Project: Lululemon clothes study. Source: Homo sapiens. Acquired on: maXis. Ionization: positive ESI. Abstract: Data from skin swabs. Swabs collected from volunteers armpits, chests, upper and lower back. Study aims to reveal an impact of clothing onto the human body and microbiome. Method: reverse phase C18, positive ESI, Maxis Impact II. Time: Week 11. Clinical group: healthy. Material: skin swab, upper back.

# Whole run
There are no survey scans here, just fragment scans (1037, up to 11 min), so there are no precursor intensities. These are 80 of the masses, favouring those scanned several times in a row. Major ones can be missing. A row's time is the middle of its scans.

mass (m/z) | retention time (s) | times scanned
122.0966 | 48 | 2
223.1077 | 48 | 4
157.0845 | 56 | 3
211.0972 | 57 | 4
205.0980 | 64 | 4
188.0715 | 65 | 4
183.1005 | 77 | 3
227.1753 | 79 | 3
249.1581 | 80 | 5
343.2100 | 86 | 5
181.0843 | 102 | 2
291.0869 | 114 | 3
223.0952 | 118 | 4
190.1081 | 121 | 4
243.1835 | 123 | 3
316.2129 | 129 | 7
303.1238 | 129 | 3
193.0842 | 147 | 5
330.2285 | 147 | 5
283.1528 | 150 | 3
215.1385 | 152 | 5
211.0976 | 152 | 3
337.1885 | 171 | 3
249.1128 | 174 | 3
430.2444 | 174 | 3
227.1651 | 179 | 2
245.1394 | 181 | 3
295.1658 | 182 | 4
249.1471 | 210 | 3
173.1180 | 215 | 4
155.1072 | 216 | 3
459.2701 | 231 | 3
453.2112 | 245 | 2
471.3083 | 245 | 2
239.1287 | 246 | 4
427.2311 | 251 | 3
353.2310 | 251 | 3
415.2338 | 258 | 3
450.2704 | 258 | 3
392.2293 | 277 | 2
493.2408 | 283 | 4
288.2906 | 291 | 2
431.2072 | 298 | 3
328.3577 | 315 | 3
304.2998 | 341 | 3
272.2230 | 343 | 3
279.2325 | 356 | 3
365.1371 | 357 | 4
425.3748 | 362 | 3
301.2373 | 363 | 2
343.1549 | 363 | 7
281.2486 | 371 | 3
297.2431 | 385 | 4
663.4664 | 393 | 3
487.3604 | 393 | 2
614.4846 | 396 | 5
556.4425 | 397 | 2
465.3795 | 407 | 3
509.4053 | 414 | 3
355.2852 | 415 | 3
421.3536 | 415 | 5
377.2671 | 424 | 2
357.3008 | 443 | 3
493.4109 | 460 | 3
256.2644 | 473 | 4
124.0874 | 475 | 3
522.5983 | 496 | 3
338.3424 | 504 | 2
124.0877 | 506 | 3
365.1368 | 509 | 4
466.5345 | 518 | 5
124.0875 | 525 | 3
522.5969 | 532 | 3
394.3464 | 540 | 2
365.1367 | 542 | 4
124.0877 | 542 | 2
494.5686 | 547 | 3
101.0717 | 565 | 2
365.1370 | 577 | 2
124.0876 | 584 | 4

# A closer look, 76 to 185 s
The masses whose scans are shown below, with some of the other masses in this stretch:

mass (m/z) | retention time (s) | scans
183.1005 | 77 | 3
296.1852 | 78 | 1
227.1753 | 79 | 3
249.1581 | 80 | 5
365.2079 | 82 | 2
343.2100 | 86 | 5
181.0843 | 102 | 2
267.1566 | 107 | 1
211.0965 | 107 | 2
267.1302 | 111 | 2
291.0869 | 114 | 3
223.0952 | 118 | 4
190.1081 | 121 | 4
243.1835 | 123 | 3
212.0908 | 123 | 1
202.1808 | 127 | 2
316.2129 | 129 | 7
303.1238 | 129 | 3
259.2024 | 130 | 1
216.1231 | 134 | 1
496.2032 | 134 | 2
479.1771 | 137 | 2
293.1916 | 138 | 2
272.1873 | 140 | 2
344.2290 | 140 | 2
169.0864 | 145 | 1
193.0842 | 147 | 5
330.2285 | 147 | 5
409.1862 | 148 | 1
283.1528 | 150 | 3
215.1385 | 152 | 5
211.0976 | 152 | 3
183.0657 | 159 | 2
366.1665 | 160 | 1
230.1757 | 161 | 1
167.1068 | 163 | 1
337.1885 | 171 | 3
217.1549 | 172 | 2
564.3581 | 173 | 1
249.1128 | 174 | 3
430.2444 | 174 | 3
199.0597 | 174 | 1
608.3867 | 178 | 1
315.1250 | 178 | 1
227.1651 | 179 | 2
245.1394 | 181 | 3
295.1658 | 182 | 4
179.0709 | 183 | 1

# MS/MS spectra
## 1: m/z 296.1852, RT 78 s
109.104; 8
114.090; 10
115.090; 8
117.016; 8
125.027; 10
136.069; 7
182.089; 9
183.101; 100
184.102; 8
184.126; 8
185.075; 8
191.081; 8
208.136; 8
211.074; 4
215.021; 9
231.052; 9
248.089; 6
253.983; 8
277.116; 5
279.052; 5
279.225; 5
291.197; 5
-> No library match. Formula candidates: C16H26NO4+, score 0.19.

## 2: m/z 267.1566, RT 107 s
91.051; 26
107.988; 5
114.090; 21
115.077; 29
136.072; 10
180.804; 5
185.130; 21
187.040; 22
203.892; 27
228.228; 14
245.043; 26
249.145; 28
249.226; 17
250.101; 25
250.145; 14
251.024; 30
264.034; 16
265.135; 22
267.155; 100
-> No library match. No formula scored well. Losses from the precursor: H2O to 249.145. Fragments with one fitting formula: 115.077 C6H11O2+.

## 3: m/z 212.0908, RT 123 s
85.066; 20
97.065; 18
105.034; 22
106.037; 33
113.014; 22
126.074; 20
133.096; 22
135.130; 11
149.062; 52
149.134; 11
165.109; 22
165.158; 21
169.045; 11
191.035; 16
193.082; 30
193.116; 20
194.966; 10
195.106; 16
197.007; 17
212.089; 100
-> Ion formula C8H15NNaO4+; adduct and structure open. Another ion of the same compound would help confirm this. Much of the strong signal is not assigned to this ion.

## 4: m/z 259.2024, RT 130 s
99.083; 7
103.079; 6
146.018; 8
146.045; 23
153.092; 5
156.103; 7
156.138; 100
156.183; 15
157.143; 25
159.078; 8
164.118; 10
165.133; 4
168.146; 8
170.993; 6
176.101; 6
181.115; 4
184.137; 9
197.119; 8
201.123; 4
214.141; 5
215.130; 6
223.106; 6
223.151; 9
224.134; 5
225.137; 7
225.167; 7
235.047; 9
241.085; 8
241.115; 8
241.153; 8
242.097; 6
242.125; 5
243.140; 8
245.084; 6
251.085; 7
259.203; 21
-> Ion C13H27N2O3+, likely [M+H]+ of C13H26N2O3; structure open. This scan alone may not settle the call.
Peak assignments:
  156.103 C8H14NO2+
  156.138 C9H18NO+
  159.078 C6H11N2O3+
  259.203 precursor

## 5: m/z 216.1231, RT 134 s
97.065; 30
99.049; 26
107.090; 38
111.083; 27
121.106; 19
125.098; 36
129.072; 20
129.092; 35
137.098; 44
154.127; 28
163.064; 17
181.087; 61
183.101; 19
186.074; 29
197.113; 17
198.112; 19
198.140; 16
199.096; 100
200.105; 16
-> Tentative composition C10H18NO4+.
Peak assignments:
  97.065 C6H9O+
  129.092 C7H13O2+ (loss of C3H5NO2)
  137.098 C9H13O+ (loss of CH5NO3)
  181.087 C10H13O3+ (loss of H2O + NH3)
  186.074 C8H12NO4+ (loss of C2H6)
  198.112 C10H16NO3+ (loss of H2O)
  199.096 C10H15O4+ (loss of NH3)

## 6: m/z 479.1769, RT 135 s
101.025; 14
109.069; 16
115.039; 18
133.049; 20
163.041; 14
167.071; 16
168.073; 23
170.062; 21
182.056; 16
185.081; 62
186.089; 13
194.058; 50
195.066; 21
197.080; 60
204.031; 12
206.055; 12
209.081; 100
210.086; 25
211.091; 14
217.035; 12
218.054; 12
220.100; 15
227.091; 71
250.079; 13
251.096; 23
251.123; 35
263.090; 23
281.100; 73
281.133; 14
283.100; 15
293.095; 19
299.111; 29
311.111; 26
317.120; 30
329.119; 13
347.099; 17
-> [M+H]+ of C20H30O13; probably Kelampayoside A, COc1cc(OC2OC(COC3OCC(O)(CO)C3O)C(O)C(O)C2O)cc(OC)c1OC or a near isomer.
Peak assignments:
  101.025 C4H5O3+
  115.039 C5H7O3+
  133.049 C5H9O4+
  163.041 C9H7O3+
  167.071 C9H11O3+
  185.081 C9H13O4+
  195.066 C10H11O4+
  197.080 C10H13O4+
  209.081 C11H13O4+
  217.035 C8H9O7+
  227.091 C11H15O5+
  263.090 C14H15O5+
  281.100 C14H17O6+
  299.111 C14H19O7+
  311.111 C15H19O7+
  317.120 C14H21O8+
  329.119 C15H21O8+
  347.099 C14H19O10+
Possible structures for C20H30O13 [M+H]+ (probability):
  23% Kelampayoside A, COc1cc(OC2OC(COC3OCC(O)(CO)C3O)C(O)C(O)C2O)cc(OC)c1OC
  3% COc1cc(OC2OC(COC3OCC(O)C(O)C3O)C(O)C(O)C2O)cc(OC)c1OC
  74% not listed

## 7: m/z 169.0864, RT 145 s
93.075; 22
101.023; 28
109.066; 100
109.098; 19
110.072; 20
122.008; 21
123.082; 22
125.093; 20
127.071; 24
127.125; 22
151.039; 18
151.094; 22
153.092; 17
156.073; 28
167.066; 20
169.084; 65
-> Ion C9H13O3+, likely [M+H]+ of C9H12O3; structure open.

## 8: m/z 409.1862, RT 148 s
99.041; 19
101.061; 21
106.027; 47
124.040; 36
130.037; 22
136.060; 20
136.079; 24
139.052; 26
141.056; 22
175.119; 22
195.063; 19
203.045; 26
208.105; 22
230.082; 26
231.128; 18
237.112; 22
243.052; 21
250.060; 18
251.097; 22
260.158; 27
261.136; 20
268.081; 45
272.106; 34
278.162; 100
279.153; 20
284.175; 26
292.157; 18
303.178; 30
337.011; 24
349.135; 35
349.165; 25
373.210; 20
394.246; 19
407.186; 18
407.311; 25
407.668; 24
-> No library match. Formula candidates: C22H25N4O4+, score 0.16. Losses from the precursor: HCl to 373.210, C2H4O2 to 349.165.

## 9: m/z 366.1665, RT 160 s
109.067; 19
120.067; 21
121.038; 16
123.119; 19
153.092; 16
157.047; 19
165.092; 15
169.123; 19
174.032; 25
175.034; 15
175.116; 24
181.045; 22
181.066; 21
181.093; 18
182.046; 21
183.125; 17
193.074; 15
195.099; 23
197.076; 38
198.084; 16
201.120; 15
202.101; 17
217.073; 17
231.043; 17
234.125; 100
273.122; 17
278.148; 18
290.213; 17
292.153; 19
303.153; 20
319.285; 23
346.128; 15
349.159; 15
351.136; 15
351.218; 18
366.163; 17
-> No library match. Formula candidates: C17H24N3O6+, score 0.15. Losses from the precursor: C5H8O4 to 234.125.

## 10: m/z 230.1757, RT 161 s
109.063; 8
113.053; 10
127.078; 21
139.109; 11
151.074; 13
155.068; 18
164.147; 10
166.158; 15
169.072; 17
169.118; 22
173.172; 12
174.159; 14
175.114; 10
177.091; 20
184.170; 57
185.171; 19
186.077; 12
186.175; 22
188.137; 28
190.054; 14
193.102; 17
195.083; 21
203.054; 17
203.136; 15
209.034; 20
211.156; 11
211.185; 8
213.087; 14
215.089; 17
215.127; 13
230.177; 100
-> Tentative composition C12H24NO3+. Much of the strong signal is not assigned to this ion.

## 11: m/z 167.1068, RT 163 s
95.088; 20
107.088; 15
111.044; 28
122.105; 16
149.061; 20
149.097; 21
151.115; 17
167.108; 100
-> Ion C10H15O2+, likely [M+H]+ of C10H14O2; structure open.

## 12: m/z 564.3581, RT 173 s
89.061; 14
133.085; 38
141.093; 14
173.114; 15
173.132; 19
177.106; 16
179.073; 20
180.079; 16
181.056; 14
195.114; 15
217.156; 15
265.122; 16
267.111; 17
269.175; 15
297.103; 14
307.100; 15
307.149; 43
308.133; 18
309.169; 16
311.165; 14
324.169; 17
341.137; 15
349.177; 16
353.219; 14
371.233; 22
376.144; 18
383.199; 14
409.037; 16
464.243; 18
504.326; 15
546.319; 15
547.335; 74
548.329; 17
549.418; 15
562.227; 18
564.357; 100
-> Tentative composition C24H54NO13+. This scan alone may not settle the call.

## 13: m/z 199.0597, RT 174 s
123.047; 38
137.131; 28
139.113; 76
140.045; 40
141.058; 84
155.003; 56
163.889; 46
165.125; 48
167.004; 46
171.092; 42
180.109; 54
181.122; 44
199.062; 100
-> Tentative composition C9H11O5+. This scan alone may not settle the call. Much of the strong signal is not assigned to this ion.

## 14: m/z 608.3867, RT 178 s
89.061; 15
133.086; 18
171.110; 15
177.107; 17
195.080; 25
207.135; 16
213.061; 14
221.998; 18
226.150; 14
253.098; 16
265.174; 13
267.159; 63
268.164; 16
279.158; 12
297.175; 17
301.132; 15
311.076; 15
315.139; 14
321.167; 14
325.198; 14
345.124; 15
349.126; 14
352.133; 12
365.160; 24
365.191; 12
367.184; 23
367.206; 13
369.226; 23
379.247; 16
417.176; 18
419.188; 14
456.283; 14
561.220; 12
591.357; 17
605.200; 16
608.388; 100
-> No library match. No formula scored well. Losses from the precursor: NH3 to 591.357. Fragments with one fitting formula: 89.061 C4H9O2+. Often a marker: 89.061 (polyethylene glycol unit); isomers are possible.

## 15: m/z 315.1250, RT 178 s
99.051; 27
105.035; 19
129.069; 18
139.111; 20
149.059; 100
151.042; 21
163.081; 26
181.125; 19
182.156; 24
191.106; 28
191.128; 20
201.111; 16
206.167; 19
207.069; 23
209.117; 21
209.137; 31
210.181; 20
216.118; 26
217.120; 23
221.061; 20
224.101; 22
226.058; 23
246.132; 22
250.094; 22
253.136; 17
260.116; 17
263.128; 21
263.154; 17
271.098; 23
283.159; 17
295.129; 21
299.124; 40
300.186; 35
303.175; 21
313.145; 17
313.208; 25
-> Tentative composition C18H19O5+. This scan alone may not settle the call. Much of the strong signal is not assigned to this ion.

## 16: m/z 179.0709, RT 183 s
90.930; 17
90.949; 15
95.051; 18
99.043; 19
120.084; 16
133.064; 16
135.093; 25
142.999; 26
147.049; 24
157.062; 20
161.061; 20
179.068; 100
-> Ion C10H11O3+, likely [M+H]+ of C10H10O3; structure open.

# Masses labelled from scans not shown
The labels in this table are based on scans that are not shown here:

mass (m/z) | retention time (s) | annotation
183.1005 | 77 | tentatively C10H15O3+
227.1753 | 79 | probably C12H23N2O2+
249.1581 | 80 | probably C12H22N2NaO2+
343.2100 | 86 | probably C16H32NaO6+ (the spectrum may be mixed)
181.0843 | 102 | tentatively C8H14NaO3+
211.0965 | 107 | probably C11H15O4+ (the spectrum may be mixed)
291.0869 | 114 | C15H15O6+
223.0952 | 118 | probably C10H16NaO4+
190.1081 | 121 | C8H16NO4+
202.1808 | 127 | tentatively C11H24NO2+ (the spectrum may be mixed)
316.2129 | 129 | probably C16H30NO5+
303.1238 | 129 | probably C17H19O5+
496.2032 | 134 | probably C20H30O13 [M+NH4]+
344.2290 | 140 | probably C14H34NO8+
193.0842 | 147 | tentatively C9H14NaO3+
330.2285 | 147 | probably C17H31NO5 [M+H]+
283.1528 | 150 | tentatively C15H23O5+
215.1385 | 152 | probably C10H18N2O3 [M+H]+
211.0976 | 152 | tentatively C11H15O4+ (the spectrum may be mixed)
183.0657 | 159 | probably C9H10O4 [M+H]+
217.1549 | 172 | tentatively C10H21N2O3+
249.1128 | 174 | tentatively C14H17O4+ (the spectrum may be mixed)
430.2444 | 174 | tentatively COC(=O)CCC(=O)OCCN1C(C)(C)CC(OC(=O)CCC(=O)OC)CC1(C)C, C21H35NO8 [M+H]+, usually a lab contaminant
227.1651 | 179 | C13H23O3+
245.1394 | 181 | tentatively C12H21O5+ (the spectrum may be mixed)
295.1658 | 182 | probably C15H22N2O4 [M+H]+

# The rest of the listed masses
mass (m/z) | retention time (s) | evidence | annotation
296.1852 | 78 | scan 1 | unknown
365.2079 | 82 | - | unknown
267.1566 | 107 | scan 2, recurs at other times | unknown (perhaps background, or a peak's tail)
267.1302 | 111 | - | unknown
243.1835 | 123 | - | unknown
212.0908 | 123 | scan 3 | probably C8H15NNaO4+ (the spectrum may be mixed)
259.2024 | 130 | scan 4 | probably C13H26N2O3 [M+H]+
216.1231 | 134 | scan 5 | tentatively C10H18NO4+
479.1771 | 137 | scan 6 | likely Kelampayoside A or an isomer, C20H30O13 [M+H]+
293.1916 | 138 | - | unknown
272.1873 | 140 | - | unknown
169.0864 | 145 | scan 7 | probably C9H12O3 [M+H]+
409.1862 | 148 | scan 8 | unknown
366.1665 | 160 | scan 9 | unknown
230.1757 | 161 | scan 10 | tentatively C12H24NO3+ (the spectrum may be mixed)
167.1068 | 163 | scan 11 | probably C10H14O2 [M+H]+
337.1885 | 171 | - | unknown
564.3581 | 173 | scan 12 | tentatively C24H54NO13+
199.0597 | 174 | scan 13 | tentatively C9H11O5+ (the spectrum may be mixed)
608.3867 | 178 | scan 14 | unknown
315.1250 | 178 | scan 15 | tentatively C18H19O5+ (the spectrum may be mixed)
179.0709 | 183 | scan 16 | probably C10H10O3 [M+H]+